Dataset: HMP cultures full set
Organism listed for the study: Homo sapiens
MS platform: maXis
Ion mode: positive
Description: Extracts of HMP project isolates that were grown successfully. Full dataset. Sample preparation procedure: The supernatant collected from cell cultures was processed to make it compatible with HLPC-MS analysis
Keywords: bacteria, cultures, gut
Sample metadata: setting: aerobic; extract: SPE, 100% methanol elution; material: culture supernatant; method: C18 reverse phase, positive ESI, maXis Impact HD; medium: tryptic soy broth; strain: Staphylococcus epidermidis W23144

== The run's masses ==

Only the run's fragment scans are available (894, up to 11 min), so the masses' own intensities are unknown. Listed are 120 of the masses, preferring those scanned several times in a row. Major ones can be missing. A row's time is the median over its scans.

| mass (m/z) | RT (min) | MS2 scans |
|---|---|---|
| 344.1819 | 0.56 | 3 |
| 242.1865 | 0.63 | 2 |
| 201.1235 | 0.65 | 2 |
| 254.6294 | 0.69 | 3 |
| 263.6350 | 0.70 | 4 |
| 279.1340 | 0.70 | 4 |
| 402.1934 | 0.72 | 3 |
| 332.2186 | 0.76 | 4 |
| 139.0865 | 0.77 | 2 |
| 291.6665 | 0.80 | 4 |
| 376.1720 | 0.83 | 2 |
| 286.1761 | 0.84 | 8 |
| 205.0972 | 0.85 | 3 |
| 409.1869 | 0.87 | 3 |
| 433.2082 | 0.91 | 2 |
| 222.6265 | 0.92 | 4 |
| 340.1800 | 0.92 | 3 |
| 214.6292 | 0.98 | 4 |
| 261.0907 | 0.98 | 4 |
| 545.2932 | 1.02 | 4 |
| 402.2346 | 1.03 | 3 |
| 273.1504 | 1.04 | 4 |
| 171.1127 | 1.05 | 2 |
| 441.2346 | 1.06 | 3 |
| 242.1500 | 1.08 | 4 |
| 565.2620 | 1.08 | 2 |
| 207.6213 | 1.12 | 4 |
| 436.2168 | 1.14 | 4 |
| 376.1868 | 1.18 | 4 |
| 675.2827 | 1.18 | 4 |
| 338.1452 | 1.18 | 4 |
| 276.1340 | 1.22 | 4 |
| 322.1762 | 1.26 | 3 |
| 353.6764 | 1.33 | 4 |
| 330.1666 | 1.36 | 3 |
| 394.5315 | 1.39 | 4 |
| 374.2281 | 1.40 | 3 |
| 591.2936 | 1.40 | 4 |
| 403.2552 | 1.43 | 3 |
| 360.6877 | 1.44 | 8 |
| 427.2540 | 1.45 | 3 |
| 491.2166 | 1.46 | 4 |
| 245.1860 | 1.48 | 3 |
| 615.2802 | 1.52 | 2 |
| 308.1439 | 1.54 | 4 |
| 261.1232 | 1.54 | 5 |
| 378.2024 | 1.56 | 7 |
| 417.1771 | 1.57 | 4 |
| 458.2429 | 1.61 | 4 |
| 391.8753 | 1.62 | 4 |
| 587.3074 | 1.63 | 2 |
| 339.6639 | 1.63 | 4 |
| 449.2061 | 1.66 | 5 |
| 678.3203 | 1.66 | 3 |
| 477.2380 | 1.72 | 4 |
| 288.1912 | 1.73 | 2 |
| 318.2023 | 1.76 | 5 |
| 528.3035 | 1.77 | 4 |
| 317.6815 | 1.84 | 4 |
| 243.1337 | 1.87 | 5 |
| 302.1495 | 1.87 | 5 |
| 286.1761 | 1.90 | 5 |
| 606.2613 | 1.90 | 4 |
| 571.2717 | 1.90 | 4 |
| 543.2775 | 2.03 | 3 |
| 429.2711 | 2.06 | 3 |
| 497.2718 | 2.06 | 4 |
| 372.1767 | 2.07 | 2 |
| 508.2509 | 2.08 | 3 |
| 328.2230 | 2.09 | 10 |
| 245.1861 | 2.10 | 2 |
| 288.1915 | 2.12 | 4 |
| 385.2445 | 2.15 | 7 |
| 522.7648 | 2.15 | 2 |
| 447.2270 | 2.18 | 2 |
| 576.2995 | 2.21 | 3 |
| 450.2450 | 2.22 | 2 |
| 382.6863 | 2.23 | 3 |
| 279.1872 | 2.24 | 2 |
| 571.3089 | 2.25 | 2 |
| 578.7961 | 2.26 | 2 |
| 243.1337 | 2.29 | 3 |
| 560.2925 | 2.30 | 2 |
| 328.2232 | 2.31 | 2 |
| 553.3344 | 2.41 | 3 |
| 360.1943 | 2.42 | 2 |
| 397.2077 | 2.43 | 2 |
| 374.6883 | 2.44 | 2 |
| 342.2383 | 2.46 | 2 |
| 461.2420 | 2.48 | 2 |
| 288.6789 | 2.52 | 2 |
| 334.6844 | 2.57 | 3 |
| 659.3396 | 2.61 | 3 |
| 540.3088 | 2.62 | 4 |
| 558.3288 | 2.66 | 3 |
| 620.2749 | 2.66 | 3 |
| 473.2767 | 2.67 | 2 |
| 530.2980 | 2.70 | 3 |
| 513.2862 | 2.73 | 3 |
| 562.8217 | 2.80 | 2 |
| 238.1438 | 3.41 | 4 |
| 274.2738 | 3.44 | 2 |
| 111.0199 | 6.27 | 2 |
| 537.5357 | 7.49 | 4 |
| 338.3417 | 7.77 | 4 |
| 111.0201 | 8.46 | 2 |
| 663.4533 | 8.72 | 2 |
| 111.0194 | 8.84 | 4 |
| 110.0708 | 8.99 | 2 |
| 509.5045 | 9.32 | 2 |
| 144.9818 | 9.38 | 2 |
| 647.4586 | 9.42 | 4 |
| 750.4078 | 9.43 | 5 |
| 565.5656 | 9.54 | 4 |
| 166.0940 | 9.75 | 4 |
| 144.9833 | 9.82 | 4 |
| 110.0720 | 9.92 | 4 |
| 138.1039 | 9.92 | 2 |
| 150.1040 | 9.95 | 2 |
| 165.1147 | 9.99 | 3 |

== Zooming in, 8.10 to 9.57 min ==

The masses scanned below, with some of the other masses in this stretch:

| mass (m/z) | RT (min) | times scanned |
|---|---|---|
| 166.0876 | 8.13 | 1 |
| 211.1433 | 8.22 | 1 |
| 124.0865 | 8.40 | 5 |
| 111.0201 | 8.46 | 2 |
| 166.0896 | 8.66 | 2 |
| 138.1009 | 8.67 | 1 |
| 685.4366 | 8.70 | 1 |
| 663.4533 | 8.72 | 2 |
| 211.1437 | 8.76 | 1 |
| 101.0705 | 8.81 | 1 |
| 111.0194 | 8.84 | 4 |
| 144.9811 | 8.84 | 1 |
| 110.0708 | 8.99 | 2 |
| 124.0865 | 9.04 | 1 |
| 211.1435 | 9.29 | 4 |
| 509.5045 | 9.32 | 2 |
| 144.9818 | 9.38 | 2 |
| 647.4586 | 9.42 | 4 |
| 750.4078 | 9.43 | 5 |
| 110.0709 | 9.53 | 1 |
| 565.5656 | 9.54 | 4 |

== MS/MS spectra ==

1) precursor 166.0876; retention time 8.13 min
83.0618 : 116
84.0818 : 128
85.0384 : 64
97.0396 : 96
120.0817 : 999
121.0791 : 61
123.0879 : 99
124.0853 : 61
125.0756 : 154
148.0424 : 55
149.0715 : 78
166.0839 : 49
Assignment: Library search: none. No formula scored well. Mass differences fit CH2O2 to 120.0817. Small ions: 120.0817 C8H10N+. Often a marker: 120.0817 (phenylalanine immonium); isomers are possible.

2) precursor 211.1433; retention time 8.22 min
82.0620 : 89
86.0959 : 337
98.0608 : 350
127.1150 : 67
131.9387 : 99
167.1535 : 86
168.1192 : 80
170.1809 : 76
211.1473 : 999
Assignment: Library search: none. Formula candidates: C11H19N2O2+ 0.32. Mass differences fit CO2 to 167.1535. Small ions: 167.1535 C10H19N2+, 98.0608 C5H8NO+, 86.0959 C5H12N+. Often a marker: 86.0959 (leucine or isoleucine immonium); isomers are possible.

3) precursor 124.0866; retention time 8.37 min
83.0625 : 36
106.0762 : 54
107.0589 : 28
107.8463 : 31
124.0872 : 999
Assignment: Tentative composition C6H10N3+.

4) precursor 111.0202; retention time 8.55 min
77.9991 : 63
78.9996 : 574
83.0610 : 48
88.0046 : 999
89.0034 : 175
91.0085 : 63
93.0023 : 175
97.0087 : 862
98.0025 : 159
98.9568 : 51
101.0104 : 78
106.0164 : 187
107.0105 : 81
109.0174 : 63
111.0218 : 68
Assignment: Tentative composition C2H8O3P+. This scan alone may not settle the call. Some main peaks are unassigned, so the spectrum may be mixed.

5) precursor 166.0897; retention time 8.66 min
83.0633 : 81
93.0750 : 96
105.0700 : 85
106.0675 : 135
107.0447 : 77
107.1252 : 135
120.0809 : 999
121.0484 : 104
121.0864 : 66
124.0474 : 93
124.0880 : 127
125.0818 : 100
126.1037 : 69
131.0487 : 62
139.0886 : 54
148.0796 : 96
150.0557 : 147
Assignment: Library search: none. No formula scored well. Mass differences fit C2H4O2 to 106.0675.

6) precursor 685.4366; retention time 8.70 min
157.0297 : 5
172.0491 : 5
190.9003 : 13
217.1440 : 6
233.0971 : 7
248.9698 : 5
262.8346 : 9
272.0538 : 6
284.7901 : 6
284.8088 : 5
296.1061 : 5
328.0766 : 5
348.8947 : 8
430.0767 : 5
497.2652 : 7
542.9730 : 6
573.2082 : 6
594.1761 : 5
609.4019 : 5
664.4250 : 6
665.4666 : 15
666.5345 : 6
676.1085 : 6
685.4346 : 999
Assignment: Composition C42H63NaO4P+; not identified further. This ion alone may not settle the call.

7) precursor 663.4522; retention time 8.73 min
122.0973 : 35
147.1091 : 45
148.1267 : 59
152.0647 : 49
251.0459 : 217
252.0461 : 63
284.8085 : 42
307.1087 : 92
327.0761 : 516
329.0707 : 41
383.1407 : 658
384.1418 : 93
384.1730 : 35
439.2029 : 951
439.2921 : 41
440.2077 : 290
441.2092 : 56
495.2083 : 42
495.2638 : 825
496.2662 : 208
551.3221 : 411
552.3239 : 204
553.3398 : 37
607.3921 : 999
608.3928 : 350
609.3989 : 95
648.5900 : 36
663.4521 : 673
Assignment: Tentative: Tris(2,4-di-tert-butylphenyl)phosphate (C42H63O4P, [M+H]+), CC(C)(C)c1ccc(OP(=O)(Oc2ccc(C(C)(C)C)cc2C(C)(C)C)Oc2ccc(C(C)(C)C)cc2C(C)(C)C)c(C(C)(C)C)c1, or a close isomer.
Peak formulas, by exact mass: 327.0761 C18H16O4P+; 383.1407 C22H24O4P+; 439.2029 C26H32O4P+; 495.2638 C30H40O4P+ (C12H24 lost); 553.3398 C34H50O4P+ (C8H14 lost); 607.3921 C38H56O4P+ (C4H8 lost); 663.4521 C42H64O4P+ precursor

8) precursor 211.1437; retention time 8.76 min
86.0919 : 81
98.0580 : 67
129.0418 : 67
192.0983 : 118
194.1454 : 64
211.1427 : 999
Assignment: Likely formula C11H18N2O2 ([M+H]+, ion C11H19N2O2+).

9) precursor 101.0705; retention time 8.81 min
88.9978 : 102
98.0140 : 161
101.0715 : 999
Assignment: Tentative composition C4H9N2O+. This scan alone may not settle the call.

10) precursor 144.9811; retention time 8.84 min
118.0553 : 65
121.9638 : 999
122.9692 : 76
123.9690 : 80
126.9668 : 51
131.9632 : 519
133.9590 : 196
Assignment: Likely inorganic or metal-containing ion.

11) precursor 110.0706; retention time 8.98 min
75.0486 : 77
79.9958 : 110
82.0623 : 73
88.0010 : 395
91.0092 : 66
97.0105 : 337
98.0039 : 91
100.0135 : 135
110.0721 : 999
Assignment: Likely formula C5H7N3 ([M+H]+, ion C5H8N3+).

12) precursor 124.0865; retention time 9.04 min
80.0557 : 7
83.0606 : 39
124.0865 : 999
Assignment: Composition C6H10N3+; not identified further. This scan alone may not settle the call.
Peak formulas, by exact mass: 83.0606 C4H7N2+ (C2H3N lost); 124.0865 C6H10N3+ precursor

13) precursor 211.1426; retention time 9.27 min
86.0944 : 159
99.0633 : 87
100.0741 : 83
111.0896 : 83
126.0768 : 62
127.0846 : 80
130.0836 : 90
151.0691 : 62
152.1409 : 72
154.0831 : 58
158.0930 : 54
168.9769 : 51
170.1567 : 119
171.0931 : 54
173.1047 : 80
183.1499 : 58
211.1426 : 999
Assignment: Tentative composition C11H19N2O2+. This scan alone may not settle the call.

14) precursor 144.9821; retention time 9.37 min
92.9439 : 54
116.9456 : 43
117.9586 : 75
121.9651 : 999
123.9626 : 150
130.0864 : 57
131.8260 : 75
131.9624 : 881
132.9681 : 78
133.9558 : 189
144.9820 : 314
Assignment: Likely inorganic or metal-containing ion.

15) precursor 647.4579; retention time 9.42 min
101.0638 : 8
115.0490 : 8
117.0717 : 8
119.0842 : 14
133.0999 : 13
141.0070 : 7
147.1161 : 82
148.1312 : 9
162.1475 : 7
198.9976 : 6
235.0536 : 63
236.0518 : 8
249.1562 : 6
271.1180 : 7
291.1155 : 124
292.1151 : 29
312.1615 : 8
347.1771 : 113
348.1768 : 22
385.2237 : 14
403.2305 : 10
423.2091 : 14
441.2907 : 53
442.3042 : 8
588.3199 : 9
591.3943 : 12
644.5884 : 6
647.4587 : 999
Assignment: Tentatively Irgafos 168, CC(C)(C)c1ccc(OP(Oc2ccc(C(C)(C)C)cc2C(C)(C)C)Oc2ccc(C(C)(C)C)cc2C(C)(C)C)c(C(C)(C)C)c1 (C42H63O3P, [M+H]+). Class: Benzene and substituted derivatives.
Structure candidates for C42H63O3P [M+H]+, most likely first: Irgafos 168, CC(C)(C)c1ccc(OP(Oc2ccc(C(C)(C)C)cc2C(C)(C)C)Oc2ccc(C(C)(C)C)cc2C(C)(C)C)c(C(C)(C)C)c1 (0.66); tris[2-tert-butyl-4-(2-methylpropyl)phenyl] phosphite, CC(C)Cc1ccc(OP(Oc2ccc(CC(C)C)cc2C(C)(C)C)Oc2ccc(CC(C)C)cc2C(C)(C)C)c(C(C)(C)C)c1 (0.03); other (0.31)
Peak formulas, by exact mass: 119.0842 C9H11+; 133.0999 C10H13+; 147.1161 C11H15+; 423.2091 C26H32O3P+; 591.3943 C38H56O3P+ (C4H8 lost); 647.4587 C42H64O3P+ precursor

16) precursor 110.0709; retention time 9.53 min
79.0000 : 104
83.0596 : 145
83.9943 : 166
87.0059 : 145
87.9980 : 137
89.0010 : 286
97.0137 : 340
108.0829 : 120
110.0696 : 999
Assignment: Tentative composition C5H8N3+. This scan alone may not settle the call.

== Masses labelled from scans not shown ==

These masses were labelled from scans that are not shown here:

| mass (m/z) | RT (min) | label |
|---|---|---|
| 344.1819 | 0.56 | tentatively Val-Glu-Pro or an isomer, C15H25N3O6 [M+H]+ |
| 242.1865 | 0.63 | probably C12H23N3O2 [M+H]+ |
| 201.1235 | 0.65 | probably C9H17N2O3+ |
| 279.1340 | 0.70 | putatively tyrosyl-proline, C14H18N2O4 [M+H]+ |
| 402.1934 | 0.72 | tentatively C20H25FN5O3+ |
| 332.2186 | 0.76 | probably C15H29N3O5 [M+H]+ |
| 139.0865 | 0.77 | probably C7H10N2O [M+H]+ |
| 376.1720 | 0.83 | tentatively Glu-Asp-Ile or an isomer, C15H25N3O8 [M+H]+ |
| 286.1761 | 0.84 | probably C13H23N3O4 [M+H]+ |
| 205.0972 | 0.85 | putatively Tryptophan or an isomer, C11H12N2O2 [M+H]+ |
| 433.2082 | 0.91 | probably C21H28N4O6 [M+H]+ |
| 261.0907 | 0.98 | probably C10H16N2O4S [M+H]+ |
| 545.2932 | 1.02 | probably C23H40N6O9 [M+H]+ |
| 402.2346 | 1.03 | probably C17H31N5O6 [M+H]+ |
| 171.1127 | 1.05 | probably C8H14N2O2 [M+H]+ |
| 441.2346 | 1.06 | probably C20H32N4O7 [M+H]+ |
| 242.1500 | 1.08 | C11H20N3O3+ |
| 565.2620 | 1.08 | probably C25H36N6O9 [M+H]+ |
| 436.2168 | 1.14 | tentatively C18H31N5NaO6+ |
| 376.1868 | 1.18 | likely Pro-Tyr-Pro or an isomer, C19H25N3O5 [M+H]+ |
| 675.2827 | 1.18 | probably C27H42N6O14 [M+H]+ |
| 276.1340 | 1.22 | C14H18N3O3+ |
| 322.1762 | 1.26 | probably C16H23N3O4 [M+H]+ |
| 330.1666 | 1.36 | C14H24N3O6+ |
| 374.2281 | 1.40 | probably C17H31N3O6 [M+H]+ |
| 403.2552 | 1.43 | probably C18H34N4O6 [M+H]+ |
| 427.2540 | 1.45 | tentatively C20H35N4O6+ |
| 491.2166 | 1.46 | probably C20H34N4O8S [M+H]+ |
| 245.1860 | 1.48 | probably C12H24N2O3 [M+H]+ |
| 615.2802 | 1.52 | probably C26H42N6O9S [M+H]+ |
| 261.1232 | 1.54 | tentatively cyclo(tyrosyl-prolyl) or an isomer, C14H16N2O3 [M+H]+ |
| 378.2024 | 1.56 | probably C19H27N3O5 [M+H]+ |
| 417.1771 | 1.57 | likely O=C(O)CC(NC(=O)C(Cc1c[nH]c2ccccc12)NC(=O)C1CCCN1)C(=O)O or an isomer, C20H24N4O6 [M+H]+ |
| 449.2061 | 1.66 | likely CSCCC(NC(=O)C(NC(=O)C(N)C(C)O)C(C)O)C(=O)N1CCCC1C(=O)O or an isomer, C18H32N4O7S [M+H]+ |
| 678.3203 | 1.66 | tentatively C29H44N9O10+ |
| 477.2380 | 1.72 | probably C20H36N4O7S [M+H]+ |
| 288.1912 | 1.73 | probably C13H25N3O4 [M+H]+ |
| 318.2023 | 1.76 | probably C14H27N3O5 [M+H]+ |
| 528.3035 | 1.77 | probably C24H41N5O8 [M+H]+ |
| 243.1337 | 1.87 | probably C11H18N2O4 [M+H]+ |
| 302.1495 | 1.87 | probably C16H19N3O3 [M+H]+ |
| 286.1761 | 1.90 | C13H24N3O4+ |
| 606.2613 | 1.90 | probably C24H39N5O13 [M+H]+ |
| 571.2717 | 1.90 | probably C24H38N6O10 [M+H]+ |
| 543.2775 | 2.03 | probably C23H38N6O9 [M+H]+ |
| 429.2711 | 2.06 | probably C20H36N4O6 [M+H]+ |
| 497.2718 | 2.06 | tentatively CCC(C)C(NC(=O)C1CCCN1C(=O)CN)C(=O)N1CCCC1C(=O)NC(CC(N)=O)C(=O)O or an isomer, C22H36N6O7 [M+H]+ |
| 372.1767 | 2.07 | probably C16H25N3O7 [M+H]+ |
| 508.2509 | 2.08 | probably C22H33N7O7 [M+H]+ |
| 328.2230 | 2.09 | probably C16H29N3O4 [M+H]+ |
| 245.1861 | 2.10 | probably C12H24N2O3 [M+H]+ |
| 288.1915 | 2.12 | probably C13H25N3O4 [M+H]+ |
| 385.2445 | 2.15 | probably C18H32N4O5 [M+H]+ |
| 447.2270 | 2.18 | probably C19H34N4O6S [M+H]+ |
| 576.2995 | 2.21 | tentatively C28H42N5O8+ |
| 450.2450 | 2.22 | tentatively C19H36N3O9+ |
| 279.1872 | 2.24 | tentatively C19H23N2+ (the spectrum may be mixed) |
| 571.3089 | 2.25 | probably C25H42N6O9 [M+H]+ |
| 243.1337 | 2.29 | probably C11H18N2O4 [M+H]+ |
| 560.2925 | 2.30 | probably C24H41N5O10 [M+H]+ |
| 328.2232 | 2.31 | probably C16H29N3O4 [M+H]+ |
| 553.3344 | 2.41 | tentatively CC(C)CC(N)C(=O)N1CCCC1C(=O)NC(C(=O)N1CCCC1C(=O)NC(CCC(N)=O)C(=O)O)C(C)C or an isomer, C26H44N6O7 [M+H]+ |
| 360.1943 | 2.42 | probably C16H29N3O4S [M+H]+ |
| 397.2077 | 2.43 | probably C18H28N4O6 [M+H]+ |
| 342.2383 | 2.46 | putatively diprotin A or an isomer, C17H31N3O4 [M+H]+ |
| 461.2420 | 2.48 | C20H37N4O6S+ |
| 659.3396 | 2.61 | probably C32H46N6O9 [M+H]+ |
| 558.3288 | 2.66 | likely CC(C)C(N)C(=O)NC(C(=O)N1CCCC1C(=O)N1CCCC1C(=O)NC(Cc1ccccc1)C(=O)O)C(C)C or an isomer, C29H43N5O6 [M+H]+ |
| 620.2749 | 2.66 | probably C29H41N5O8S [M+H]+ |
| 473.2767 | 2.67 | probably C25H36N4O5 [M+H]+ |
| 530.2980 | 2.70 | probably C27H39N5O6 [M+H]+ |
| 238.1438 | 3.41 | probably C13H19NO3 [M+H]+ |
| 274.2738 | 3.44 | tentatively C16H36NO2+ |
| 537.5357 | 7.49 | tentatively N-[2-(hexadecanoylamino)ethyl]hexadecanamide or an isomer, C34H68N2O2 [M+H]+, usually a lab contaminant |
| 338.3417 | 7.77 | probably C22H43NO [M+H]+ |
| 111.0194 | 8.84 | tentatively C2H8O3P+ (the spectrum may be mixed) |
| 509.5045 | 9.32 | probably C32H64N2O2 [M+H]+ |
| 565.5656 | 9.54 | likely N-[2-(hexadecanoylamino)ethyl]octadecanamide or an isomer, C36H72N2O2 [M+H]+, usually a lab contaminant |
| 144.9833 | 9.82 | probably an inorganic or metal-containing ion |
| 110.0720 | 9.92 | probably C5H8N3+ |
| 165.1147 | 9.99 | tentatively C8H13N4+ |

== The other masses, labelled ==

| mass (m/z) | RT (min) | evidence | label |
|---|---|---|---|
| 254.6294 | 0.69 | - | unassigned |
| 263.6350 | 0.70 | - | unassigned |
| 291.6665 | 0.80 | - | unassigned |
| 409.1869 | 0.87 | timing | probably [2M+H]+ of the molecule that gives 205.0972 (putatively Tryptophan or an isomer) |
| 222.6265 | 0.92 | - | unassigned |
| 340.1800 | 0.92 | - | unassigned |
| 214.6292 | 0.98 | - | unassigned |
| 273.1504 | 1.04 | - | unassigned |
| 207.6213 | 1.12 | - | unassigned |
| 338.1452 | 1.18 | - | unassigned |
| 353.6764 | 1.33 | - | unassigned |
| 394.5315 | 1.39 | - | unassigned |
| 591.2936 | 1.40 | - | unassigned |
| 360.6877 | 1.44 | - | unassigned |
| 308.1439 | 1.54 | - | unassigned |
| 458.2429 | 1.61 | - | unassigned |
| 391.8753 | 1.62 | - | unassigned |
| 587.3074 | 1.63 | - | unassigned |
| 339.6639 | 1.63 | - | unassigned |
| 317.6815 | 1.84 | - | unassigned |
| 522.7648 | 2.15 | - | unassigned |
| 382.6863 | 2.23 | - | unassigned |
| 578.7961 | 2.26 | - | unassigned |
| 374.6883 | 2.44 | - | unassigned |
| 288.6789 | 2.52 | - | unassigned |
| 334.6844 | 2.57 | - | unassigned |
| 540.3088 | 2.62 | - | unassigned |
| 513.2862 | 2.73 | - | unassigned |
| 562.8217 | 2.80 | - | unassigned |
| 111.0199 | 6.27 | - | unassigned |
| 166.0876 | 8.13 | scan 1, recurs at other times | unassigned (perhaps background, or a peak's tail) |
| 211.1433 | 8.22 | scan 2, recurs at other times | unassigned (perhaps background, or a peak's tail) |
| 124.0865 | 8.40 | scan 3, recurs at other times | tentatively C6H10N3+ (perhaps background, or a peak's tail) |
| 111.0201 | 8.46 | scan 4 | tentatively C2H8O3P+ (the spectrum may be mixed) |
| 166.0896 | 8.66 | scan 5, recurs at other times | unassigned (perhaps background, or a peak's tail) |
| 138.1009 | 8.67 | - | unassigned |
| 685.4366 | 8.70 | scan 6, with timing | probably [M+Na]+ of the molecule that gives 663.4533 (tentatively Tris(2,4-di-tert-butylphenyl)phosphate or an isomer), usually a lab contaminant |
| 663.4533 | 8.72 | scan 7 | tentatively Tris(2,4-di-tert-butylphenyl)phosphate or an isomer, C42H63O4P [M+H]+, usually a lab contaminant |
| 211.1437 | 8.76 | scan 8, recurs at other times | probably C11H18N2O2 [M+H]+ (perhaps background, or a peak's tail) |
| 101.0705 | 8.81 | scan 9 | tentatively C4H9N2O+ |
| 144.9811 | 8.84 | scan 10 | probably an inorganic or metal-containing ion |
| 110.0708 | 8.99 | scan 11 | probably C5H7N3 [M+H]+ |
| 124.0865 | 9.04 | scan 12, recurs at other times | probably C6H10N3+ (perhaps background, or a peak's tail) |
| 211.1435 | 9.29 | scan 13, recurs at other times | tentatively C11H19N2O2+ (perhaps background, or a peak's tail) |
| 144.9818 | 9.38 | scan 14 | probably an inorganic or metal-containing ion |
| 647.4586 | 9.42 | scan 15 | tentatively Irgafos 168, C42H63O3P [M+H]+, usually a lab contaminant |
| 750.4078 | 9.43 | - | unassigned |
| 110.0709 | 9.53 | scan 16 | tentatively C5H8N3+ |
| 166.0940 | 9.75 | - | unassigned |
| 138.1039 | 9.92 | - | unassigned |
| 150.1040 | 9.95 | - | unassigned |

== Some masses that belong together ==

- At 0.85 min, 2 masses probably come from one molecule, putatively Tryptophan or an isomer (C11H12N2O2): 205.0972 [M+H]+ and 409.1869 [2M+H]+.
- At 8.72 min, 2 masses probably come from one molecule, tentatively Tris(2,4-di-tert-butylphenyl)phosphate or an isomer (C42H63O4P), usually a lab contaminant: 663.4533 [M+H]+ and 685.4366 [M+Na]+.